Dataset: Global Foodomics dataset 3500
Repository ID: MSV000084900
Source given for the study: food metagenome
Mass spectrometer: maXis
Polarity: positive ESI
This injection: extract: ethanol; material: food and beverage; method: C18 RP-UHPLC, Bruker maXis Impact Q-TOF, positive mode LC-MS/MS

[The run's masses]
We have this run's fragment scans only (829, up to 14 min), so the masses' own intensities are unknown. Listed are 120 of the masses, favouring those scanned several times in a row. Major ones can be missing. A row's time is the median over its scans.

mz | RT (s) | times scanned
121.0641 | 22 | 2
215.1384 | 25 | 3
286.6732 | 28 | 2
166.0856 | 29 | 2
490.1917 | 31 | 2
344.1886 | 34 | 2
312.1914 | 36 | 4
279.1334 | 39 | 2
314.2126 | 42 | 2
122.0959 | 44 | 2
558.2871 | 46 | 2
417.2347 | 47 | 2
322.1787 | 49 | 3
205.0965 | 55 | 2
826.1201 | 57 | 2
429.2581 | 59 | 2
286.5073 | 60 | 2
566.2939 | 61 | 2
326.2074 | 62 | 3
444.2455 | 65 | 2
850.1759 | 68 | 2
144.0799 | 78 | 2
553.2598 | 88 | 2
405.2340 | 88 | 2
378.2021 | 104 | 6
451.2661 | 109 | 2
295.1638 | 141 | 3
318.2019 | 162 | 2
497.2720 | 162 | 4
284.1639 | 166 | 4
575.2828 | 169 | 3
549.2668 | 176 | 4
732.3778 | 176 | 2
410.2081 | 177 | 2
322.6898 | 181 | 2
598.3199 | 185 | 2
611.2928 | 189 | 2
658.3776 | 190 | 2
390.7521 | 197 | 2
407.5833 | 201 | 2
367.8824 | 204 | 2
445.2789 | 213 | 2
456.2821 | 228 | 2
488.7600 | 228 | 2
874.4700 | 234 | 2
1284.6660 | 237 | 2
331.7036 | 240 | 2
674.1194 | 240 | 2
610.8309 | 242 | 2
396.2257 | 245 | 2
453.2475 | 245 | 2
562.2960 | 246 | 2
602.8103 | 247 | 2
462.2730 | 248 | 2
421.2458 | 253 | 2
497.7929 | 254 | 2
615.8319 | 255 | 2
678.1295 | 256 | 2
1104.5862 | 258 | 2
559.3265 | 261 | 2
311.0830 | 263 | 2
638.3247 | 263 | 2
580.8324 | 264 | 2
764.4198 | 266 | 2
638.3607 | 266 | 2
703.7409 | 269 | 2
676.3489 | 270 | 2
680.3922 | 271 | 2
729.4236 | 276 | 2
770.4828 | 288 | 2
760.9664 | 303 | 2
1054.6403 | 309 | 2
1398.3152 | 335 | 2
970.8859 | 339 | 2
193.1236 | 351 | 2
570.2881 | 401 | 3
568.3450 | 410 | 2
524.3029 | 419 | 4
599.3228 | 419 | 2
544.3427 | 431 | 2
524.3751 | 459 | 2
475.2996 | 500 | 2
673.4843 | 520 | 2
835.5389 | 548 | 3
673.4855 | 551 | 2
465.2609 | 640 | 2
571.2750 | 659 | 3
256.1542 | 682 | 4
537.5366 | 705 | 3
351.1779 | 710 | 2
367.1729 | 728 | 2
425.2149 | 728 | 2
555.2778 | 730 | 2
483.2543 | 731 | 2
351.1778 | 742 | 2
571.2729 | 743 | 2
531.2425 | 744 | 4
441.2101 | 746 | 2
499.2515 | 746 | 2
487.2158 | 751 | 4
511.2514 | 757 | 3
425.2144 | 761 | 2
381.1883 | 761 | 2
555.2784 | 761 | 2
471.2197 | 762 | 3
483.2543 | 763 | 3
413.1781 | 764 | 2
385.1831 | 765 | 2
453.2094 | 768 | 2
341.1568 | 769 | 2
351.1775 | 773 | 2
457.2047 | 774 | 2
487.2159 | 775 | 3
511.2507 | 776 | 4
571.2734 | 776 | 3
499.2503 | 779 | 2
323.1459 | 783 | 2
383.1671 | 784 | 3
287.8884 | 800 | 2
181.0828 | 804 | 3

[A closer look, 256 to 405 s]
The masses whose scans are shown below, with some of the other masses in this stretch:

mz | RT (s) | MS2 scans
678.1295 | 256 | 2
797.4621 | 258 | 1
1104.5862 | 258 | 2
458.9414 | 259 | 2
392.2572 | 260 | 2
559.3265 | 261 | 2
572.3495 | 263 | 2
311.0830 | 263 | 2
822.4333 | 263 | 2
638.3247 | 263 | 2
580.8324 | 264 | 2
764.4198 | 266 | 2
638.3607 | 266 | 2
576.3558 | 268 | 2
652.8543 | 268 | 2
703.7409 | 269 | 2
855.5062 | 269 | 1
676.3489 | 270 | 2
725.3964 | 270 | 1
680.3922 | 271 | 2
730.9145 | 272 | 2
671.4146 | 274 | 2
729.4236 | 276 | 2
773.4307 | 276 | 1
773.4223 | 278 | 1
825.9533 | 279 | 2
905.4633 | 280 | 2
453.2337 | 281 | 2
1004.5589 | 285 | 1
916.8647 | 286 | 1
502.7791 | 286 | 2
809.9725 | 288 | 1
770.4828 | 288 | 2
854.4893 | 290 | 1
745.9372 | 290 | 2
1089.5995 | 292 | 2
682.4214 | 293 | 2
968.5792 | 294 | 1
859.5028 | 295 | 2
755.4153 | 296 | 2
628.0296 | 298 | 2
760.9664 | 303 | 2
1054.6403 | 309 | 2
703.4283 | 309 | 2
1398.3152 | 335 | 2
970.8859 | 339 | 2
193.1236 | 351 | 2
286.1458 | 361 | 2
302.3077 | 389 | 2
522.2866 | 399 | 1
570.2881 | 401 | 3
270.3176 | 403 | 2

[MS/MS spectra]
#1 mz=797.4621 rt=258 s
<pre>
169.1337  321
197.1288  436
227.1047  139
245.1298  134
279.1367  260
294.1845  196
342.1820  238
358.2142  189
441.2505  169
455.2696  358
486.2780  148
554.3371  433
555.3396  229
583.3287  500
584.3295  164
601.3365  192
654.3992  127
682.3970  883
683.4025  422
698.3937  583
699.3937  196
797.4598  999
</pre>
Ion C40H61N8O9+, likely [M+H]+ of C40H60N8O9; structure open. Confidence 0.81.
Candidates for C40H60N8O9 [M+H]+, with the chance of each:
- CC(C)CC(NC(=O)C(Cc1ccccc1)NC(=O)C1CCCN1C(=O)C1CCCN1C(=O)C(N)C(C)C)C(=O)NC(CCC(N)=O)C(=O)N1CCCC1C(=O)O, p=12%
- other, p=88%
Peak formulas, by exact mass:
- 797.4598 C40H61N8O9+ precursor
- 197.1288 C10H17N2O2+
- 169.1337 C9H17N2O+

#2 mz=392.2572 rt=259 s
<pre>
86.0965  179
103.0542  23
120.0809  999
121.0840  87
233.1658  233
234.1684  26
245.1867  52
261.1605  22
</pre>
Tentatively Phe-Ile-Leu, CCC(C)C(NC(=O)C(N)Cc1ccccc1)C(=O)NC(CC(C)C)C(=O)O or a related isomer (C21H33N3O4, [M+H]+). Confidence 0.52. Class: Polypeptides.
Peak formulas, by exact mass:
- 233.1658 C14H21N2O+
- 120.0809 C8H10N+
- 86.0965 C5H12N+

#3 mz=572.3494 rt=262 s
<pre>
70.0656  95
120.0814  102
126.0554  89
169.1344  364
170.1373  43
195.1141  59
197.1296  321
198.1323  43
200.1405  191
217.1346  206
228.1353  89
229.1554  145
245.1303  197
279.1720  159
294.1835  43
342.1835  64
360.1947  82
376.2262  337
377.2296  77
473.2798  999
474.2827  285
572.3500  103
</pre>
Ion C30H46N5O6+, likely [M+H]+ of C30H45N5O6; structure open. This scan alone may not settle the call. Confidence 0.78.
Candidates for C30H45N5O6 [M+H]+, with the chance of each:
- CC(C)CC(NC(=O)C(Cc1ccccc1)NC(=O)C1CCCN1C(=O)C1CCCN1C(=O)C(N)C(C)C)C(=O)O, p=13%
- CCC(C)C(NC(=O)C(Cc1ccccc1)NC(=O)C1CCCN1C(=O)C1CCCN1C(=O)C(N)C(C)C)C(=O)O (in silico), p=3%
- other, p=84%
Peak formulas, by exact mass:
- 473.2798 C25H37N4O5+ loss of C5H9NO
- 360.1947 C19H26N3O4+
- 342.1835 C19H24N3O3+
- 217.1346 C13H17N2O+
- 197.1296 C10H17N2O2+
- 169.1344 C9H17N2O+
- 126.0554 C6H8NO2+
- 120.0814 C8H10N+
- 70.0656 C4H8N+

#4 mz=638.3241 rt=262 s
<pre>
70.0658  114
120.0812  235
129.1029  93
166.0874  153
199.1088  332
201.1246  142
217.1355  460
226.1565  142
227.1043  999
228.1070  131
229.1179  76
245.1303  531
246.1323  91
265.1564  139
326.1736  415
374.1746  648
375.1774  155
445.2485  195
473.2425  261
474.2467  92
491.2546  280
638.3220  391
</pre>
Ion formula probably C33H44N5O8+. This scan alone may not settle the call. Confidence 0.62.
Candidates for C33H43N5O8 [M+H]+, with the chance of each:
- CC(C)C(NC(=O)C(CCC(=O)O)NC(=O)C1CCCN1C(=O)C(N)Cc1ccccc1)C(=O)NC(Cc1ccccc1)C(=O)O (in silico), p=10%
- other, p=90%
Peak formulas, by exact mass:
- 638.3220 C33H44N5O8+ precursor
- 229.1179 C10H17N2O4+
- 217.1355 C13H17N2O+
- 199.1088 C9H15N2O3+
- 166.0874 C9H12NO2+
- 129.1029 C6H13N2O+
- 120.0812 C8H10N+
- 70.0658 C4H8N+

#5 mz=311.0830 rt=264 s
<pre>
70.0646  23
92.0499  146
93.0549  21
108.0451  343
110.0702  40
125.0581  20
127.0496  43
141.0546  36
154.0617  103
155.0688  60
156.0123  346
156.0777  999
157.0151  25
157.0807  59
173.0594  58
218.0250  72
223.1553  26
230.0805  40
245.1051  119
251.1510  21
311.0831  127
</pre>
Tentatively Sulfadimethoxine, COc1cc(NS(=O)(=O)c2ccc(N)cc2)nc(OC)n1 or a related isomer (C12H14N4O4S, [M+H]+). This scan alone may not settle the call. Confidence 0.51.
Candidates for C12H14N4O4S [M+H]+, with the chance of each:
- Sulfadimethoxine, COc1cc(NS(=O)(=O)c2ccc(N)cc2)nc(OC)n1, p=43%
- Sulfadoxine, COc1ncnc(NS(=O)(=O)c2ccc(N)cc2)c1OC, p=4%
- sulphamoprine, COc1cc(OC)nc(NS(=O)(=O)c2ccc(N)cc2)n1, p=4%
- other, p=49%
Peak formulas, by exact mass:
- 311.0831 C12H15N4O4S+ precursor
- 245.1051 C12H13N4O2+ loss of H2O2S
- 156.0123 C6H6NO2S+
- 155.0688 C8H11O3+
- 154.0617 C6H8N3O2+
- 127.0496 C5H7N2O2+
- 110.0702 C5H8N3+
- 108.0451 C6H6NO+
- 92.0499 C6H6N+

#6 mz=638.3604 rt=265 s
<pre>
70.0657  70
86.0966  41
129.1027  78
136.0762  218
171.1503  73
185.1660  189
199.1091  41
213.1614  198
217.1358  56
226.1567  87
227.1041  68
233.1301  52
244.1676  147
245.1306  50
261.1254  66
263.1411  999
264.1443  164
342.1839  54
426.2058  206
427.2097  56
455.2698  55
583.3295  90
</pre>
Ion C34H48N5O7+, likely [M+H]+ of C34H47N5O7; structure open. Confidence 0.87.
Peak formulas, by exact mass:
- 583.3295 C33H47N2O7+ loss of CHN3
- 426.2058 C23H28N3O5+
- 185.1660 C10H21N2O+
- 171.1503 C9H19N2O+
- 136.0762 C8H10NO+
- 129.1027 C6H13N2O+
- 86.0966 C5H12N+
- 70.0657 C4H8N+

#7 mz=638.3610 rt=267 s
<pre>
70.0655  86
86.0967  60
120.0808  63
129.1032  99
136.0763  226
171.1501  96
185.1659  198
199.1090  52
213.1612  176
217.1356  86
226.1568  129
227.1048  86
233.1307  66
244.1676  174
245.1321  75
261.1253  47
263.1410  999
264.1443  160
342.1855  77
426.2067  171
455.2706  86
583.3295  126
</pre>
Ion C34H48N5O7+, likely [M+H]+ of C34H47N5O7; structure open. Confidence 0.85.
Peak formulas, by exact mass:
- 583.3295 C33H47N2O7+ loss of CHN3
- 342.1855 C24H24NO+
- 245.1321 C19H17+
- 233.1307 C18H17+
- 217.1356 C13H17N2O+
- 185.1659 C10H21N2O+
- 171.1501 C9H19N2O+
- 136.0763 C8H10NO+
- 129.1032 C6H13N2O+
- 120.0808 C8H10N+
- 86.0967 C5H12N+
- 70.0655 C4H8N+

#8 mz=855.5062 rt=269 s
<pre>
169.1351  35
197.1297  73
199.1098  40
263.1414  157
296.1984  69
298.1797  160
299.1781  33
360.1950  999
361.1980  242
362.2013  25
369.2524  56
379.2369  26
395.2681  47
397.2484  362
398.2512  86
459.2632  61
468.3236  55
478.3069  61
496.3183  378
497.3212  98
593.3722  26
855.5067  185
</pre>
Tentatively CC(C)C(NC(=O)C(NC(=O)C1CCCN1C(=O)C(N)C(C)O)C(C)C)C(=O)NC(C(=O)N1CCCC1C(=O)N1CCCC1C(=O)NC(Cc1ccccc1)C(=O)O)C(C)C or a related isomer (C43H66N8O10, [M+H]+). Confidence 0.53. Class: Polypeptides. This scan alone may not settle the call.

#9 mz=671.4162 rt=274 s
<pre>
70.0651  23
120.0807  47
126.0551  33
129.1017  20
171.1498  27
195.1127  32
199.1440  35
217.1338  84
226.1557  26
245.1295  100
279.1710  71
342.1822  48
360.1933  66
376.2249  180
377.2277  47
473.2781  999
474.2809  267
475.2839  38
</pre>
Tentatively CC(C)CC(NC(=O)C(Cc1ccccc1)NC(=O)C1CCCN1C(=O)C1CCCN1C(=O)C(NC(=O)C(N)C(C)C)C(C)C)C(=O)O or a related isomer (C35H54N6O7, [M+H]+). Confidence 0.58. Class: Polypeptides.
Peak formulas, by exact mass:
- 473.2781 C25H37N4O5+
- 217.1338 C13H17N2O+
- 120.0807 C8H10N+

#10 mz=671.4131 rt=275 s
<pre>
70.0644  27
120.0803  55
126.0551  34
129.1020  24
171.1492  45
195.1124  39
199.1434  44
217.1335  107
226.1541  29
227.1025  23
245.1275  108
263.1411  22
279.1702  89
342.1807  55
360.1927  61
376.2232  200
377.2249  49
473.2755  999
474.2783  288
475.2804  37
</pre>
Tentatively CC(C)CC(NC(=O)C(Cc1ccccc1)NC(=O)C1CCCN1C(=O)C1CCCN1C(=O)C(NC(=O)C(N)C(C)C)C(C)C)C(=O)O or a related isomer (C35H54N6O7, [M+H]+). Confidence 0.58. Class: Polypeptides.
Peak formulas, by exact mass:
- 279.1702 C15H23N2O3+
- 245.1275 C14H17N2O2+
- 217.1335 C13H17N2O+
- 199.1434 C10H19N2O2+
- 171.1492 C9H19N2O+
- 120.0803 C8H10N+

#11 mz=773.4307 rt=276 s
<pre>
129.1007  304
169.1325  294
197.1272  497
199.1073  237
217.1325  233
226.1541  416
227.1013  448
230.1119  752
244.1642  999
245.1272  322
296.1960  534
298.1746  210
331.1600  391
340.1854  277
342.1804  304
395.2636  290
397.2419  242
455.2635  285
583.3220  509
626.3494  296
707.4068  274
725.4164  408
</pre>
Ion formula probably C36H57N10O9+. This scan alone may not settle the call. Confidence 0.71.
Peak formulas, by exact mass:
- 707.4068 C33H55N8O9+ loss of C3H2N2
- 217.1325 C13H17N2O+
- 199.1073 C9H15N2O3+
- 169.1325 C9H17N2O+

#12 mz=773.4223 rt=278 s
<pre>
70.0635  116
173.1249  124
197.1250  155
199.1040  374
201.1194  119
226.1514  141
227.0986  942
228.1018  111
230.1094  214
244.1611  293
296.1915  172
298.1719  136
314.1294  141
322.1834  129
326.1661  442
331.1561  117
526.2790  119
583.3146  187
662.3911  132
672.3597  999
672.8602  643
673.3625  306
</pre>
Ion formula probably C36H57N10O9+. This scan alone may not settle the call. Confidence 0.62.
Peak formulas, by exact mass:
- 70.0635 C4H8N+

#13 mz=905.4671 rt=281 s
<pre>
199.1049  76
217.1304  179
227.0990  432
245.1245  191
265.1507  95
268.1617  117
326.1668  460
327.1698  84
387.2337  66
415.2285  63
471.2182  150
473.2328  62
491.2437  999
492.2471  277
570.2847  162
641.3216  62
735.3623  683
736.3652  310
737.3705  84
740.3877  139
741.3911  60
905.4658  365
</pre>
Tentatively CC(NC(=O)C(N)C(C)C)C(=O)N1CCCC1C(=O)NC(Cc1ccccc1)C(=O)N1CCCC1C(=O)NC(CCC(=O)O)C(=O)NC(C(=O)NC(Cc1ccccc1)C(=O)O)C(C)C or a related isomer (C46H64N8O11, [M+H]+). Confidence 0.64. Class: Carboxylic acids and derivatives. This scan alone may not settle the call.
Peak formulas, by exact mass:
- 905.4658 C46H65N8O11+ precursor
- 268.1617 C8H22N5O5+

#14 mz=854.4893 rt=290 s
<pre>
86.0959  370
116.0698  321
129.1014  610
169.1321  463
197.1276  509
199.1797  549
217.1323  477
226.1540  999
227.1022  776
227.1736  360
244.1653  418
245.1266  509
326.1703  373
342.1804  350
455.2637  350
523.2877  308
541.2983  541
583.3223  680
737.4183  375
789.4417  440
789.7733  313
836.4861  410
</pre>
Ion formula probably C44H72NO15+. Another ion of the same compound would help confirm this. Confidence 0.51.
Peak formulas, by exact mass:
- 836.4861 C44H70NO14+ loss of H2O
- 789.4417 C43H65O13+
- 541.2983 C28H45O10+
- 523.2877 C28H43O9+
- 455.2637 C24H39O8+
- 116.0698 C5H10NO2+
- 86.0959 C5H12N+

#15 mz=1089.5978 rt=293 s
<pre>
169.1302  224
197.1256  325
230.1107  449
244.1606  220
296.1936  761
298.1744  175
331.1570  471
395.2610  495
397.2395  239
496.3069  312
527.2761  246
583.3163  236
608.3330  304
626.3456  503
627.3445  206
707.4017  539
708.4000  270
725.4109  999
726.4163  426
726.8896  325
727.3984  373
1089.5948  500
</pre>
Ion formula probably C53H89N2O21+. Another ion of the same compound would help confirm this. Confidence 0.57.

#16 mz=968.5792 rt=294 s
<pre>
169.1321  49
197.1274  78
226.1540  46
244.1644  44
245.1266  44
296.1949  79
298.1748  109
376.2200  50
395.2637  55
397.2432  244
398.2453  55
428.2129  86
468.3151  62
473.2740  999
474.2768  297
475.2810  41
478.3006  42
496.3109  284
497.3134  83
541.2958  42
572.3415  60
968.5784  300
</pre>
Tentatively CC(C)CC(NC(=O)C(Cc1ccccc1)NC(=O)C1CCCN1C(=O)C1CCCN1C(=O)C(NC(=O)C(NC(=O)C(NC(=O)C1CCCN1C(=O)C(N)C(C)O)C(C)C)C(C)C)C(C)C)C(=O)O or a related isomer (C49H77N9O11, [M+H]+). Confidence 0.50. Class: Polypeptides.
Candidates for C49H77N9O11 [M+H]+, with the chance of each:
- CC(C)CC(NC(=O)C(Cc1ccccc1)NC(=O)C1CCCN1C(=O)C1CCCN1C(=O)C(NC(=O)C(NC(=O)C(NC(=O)C1CCCN1C(=O)C(N)C(C)O)C(C)C)C(C)C)C(C)C)C(=O)O, p=38%
- other, p=62%
Peak formulas, by exact mass:
- 968.5784 C49H78N9O11+ precursor
- 169.1321 C9H17N2O+

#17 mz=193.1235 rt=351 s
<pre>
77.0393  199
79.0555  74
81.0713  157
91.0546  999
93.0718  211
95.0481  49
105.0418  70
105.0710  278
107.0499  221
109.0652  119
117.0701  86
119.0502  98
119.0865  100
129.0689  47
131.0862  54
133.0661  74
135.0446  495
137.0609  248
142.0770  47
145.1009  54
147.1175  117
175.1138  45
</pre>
[M+H]+ of C12H16O2; best candidate, uncertain: Senkyunolide A, CCCCC1OC(=O)C2=C1CCC=C2. This scan alone may not settle the call. Confidence 0.50.
Candidates for C12H16O2 [M+H]+, with the chance of each:
- Senkyunolide A, CCCCC1OC(=O)C2=C1CCC=C2, p=50%
- 3-butan-2-yl-4,5-dihydro-3H-2-benzofuran-1-one, CCC(C)C1OC(=O)C2=C1CCC=C2, p=4%
- other, p=46%
Peak formulas, by exact mass:
- 147.1175 C11H15+ loss of CH2O2
- 145.1009 C11H13+ loss of CH4O2
- 137.0609 C8H9O2+ loss of C4H8
- 135.0446 C8H7O2+ loss of C4H10
- 133.0661 C9H9O+ loss of C3H8O
- 131.0862 C10H11+ loss of C2H6O2
- 129.0689 C10H9+
- 119.0865 C9H11+ loss of C3H6O2
- 119.0502 C8H7O+ loss of C4H10O
- 117.0701 C9H9+ loss of C3H8O2
- 109.0652 C7H9O+ loss of C5H8O
- 107.0499 C7H7O+ loss of C5H10O
- 105.0710 C8H9+ loss of C4H8O2
- 95.0481 C6H7O+ loss of C6H10O
- 91.0546 C7H7+
- 81.0713 C6H9+
- 79.0555 C6H7+
- 77.0393 C6H5+

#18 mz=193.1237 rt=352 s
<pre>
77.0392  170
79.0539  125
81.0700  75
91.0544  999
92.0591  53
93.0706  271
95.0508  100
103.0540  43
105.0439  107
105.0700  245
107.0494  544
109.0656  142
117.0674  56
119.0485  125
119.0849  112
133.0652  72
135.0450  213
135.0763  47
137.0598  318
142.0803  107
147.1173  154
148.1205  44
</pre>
[M+H]+ of C12H16O2; best candidate, uncertain: Senkyunolide A, CCCCC1OC(=O)C2=C1CCC=C2. Confidence 0.56.
Candidates for C12H16O2 [M+H]+, with the chance of each:
- Senkyunolide A, CCCCC1OC(=O)C2=C1CCC=C2, p=56%
- 3-butan-2-yl-4,5-dihydro-3H-2-benzofuran-1-one, CCC(C)C1OC(=O)C2=C1CCC=C2, p=5%
- other, p=39%
Peak formulas, by exact mass:
- 147.1173 C11H15+ loss of CH2O2
- 137.0598 C8H9O2+ loss of C4H8
- 135.0450 C8H7O2+ loss of C4H10
- 133.0652 C9H9O+ loss of C3H8O
- 119.0849 C9H11+ loss of C3H6O2
- 119.0485 C8H7O+ loss of C4H10O
- 109.0656 C7H9O+ loss of C5H8O
- 107.0494 C7H7O+ loss of C5H10O
- 105.0700 C8H9+ loss of C4H8O2
- 103.0540 C8H7+ loss of C4H10O2
- 95.0508 C6H7O+ loss of C6H10O
- 93.0706 C7H9+
- 91.0544 C7H7+
- 81.0700 C6H9+
- 79.0539 C6H7+
- 77.0392 C6H5+

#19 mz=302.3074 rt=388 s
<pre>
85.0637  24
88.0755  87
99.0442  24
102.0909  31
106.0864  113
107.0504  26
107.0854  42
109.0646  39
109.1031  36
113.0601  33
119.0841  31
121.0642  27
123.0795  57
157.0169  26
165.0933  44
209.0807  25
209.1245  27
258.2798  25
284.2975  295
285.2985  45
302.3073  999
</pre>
Ion formula probably C18H40NO2+. Confidence 0.84.
Peak formulas, by exact mass:
- 302.3073 C18H40NO2+ precursor
- 284.2975 C18H38NO+ loss of H2O
- 258.2798 C16H36NO+ loss of C2H4O
- 107.0854 C8H11+
- 85.0637 C5H9O+

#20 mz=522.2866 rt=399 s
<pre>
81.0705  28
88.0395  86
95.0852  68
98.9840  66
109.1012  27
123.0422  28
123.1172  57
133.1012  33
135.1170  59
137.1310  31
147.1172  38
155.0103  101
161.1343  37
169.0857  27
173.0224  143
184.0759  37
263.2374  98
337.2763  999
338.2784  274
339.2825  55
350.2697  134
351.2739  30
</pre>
Probably LPS 18:2, C24H44NO9P, as [M+H]+. Confidence 0.71.
Peak formulas, by exact mass:
- 350.2697 C21H36NO3+
- 337.2763 C21H37O3+
- 263.2374 C18H31O+
- 155.0103 C3H8O5P+
- 135.1170 C10H15+
- 123.1172 C9H15+
- 98.9840 H4O4P+
- 95.0852 C7H11+
- 88.0395 C3H6NO2+

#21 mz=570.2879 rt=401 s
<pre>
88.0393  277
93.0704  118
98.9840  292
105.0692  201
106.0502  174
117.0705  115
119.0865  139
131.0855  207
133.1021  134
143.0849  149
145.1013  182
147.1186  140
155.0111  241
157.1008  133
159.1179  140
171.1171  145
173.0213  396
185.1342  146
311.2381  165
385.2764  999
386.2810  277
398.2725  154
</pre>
Probably LPS 22:6, C28H44NO9P, as [M+H]+. Confidence 0.86.
Peak formulas, by exact mass:
- 385.2764 C25H37O3+
- 311.2381 C22H31O+
- 185.1342 C14H17+
- 171.1171 C13H15+
- 159.1179 C12H15+
- 157.1008 C12H13+
- 145.1013 C11H13+
- 143.0849 C11H11+
- 133.1021 C10H13+
- 131.0855 C10H11+
- 119.0865 C9H11+
- 117.0705 C9H9+
- 106.0502 C3H8NO3+
- 105.0692 C8H9+
- 98.9840 H4O4P+
- 93.0704 C7H9+
- 88.0393 C3H6NO2+

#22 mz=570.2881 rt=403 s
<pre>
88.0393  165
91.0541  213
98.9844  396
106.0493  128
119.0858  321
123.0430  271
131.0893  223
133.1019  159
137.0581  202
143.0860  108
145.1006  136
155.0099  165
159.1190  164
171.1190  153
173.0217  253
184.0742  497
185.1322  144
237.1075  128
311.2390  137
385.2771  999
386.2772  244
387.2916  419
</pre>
Probably LPS 22:6, C28H44NO9P, as [M+H]+. Confidence 0.76.
Peak formulas, by exact mass:
- 387.2916 C25H39O3+
- 386.2772 C21H41NO3P+
- 385.2771 C25H37O3+
- 311.2390 C22H31O+
- 185.1322 C14H17+
- 155.0099 C3H8O5P+
- 145.1006 C11H13+
- 143.0860 C11H11+
- 137.0581 C8H9O2+
- 133.1019 C10H13+
- 123.0430 C7H7O2+
- 119.0858 C9H11+
- 106.0493 C3H8NO3+
- 98.9844 H4O4P+
- 91.0541 C7H7+
- 88.0393 C3H6NO2+

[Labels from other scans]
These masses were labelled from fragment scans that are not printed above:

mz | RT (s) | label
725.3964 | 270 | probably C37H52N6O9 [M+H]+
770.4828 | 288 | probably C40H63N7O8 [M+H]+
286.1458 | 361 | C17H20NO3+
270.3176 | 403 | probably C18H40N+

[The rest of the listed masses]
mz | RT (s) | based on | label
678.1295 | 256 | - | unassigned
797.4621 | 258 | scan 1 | probably C40H60N8O9 [M+H]+
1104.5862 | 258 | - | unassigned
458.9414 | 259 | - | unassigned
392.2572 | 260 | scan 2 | tentatively Phe-Ile-Leu or an isomer, C21H33N3O4 [M+H]+
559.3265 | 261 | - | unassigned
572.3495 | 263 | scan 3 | probably C30H45N5O6 [M+H]+
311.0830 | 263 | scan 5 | tentatively Sulfadimethoxine or an isomer, C12H14N4O4S [M+H]+, often an added standard
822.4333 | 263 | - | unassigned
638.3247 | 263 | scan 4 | tentatively C33H44N5O8+
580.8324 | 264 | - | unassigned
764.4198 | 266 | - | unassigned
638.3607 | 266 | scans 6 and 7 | probably C34H47N5O7 [M+H]+
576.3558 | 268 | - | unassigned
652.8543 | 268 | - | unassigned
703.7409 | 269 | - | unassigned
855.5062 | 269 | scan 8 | tentatively CC(C)C(NC(=O)C(NC(=O)C1CCCN1C(=O)C(N)C(C)O)C(C)C)C(=O)NC(C(=O)N1CCCC1C(=O)N1CCCC1C(=O)NC(Cc1ccccc1)C(=O)O)C(C)C or an isomer, C43H66N8O10 [M+H]+
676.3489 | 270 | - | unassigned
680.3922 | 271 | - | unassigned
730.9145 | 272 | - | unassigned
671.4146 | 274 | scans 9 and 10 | tentatively CC(C)CC(NC(=O)C(Cc1ccccc1)NC(=O)C1CCCN1C(=O)C1CCCN1C(=O)C(NC(=O)C(N)C(C)C)C(C)C)C(=O)O or an isomer, C35H54N6O7 [M+H]+
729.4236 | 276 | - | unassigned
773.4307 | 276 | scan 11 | tentatively C36H57N10O9+
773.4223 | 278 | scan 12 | tentatively C36H57N10O9+
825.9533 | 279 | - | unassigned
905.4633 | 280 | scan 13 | tentatively CC(NC(=O)C(N)C(C)C)C(=O)N1CCCC1C(=O)NC(Cc1ccccc1)C(=O)N1CCCC1C(=O)NC(CCC(=O)O)C(=O)NC(C(=O)NC(Cc1ccccc1)C(=O)O)C(C)C or an isomer, C46H64N8O11 [M+H]+
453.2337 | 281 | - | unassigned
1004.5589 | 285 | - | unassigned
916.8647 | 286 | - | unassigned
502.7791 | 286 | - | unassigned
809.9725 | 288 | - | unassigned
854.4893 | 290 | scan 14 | tentatively C44H72NO15+
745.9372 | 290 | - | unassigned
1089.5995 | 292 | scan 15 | tentatively C53H89N2O21+
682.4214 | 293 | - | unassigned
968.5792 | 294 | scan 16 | tentatively CC(C)CC(NC(=O)C(Cc1ccccc1)NC(=O)C1CCCN1C(=O)C1CCCN1C(=O)C(NC(=O)C(NC(=O)C(NC(=O)C1CCCN1C(=O)C(N)C(C)O)C(C)C)C(C)C)C(C)C)C(=O)O or an isomer, C49H77N9O11 [M+H]+
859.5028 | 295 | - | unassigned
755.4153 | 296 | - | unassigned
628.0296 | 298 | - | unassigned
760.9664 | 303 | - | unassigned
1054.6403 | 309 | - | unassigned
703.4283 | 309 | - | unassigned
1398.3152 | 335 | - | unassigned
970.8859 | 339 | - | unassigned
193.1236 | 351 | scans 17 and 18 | tentatively Senkyunolide A, C12H16O2 [M+H]+
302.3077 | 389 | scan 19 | tentatively C18H40NO2+
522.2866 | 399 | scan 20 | likely LPS 18:2, C24H44NO9P [M+H]+
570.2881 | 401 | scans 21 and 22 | likely LPS 22:6, C28H44NO9P [M+H]+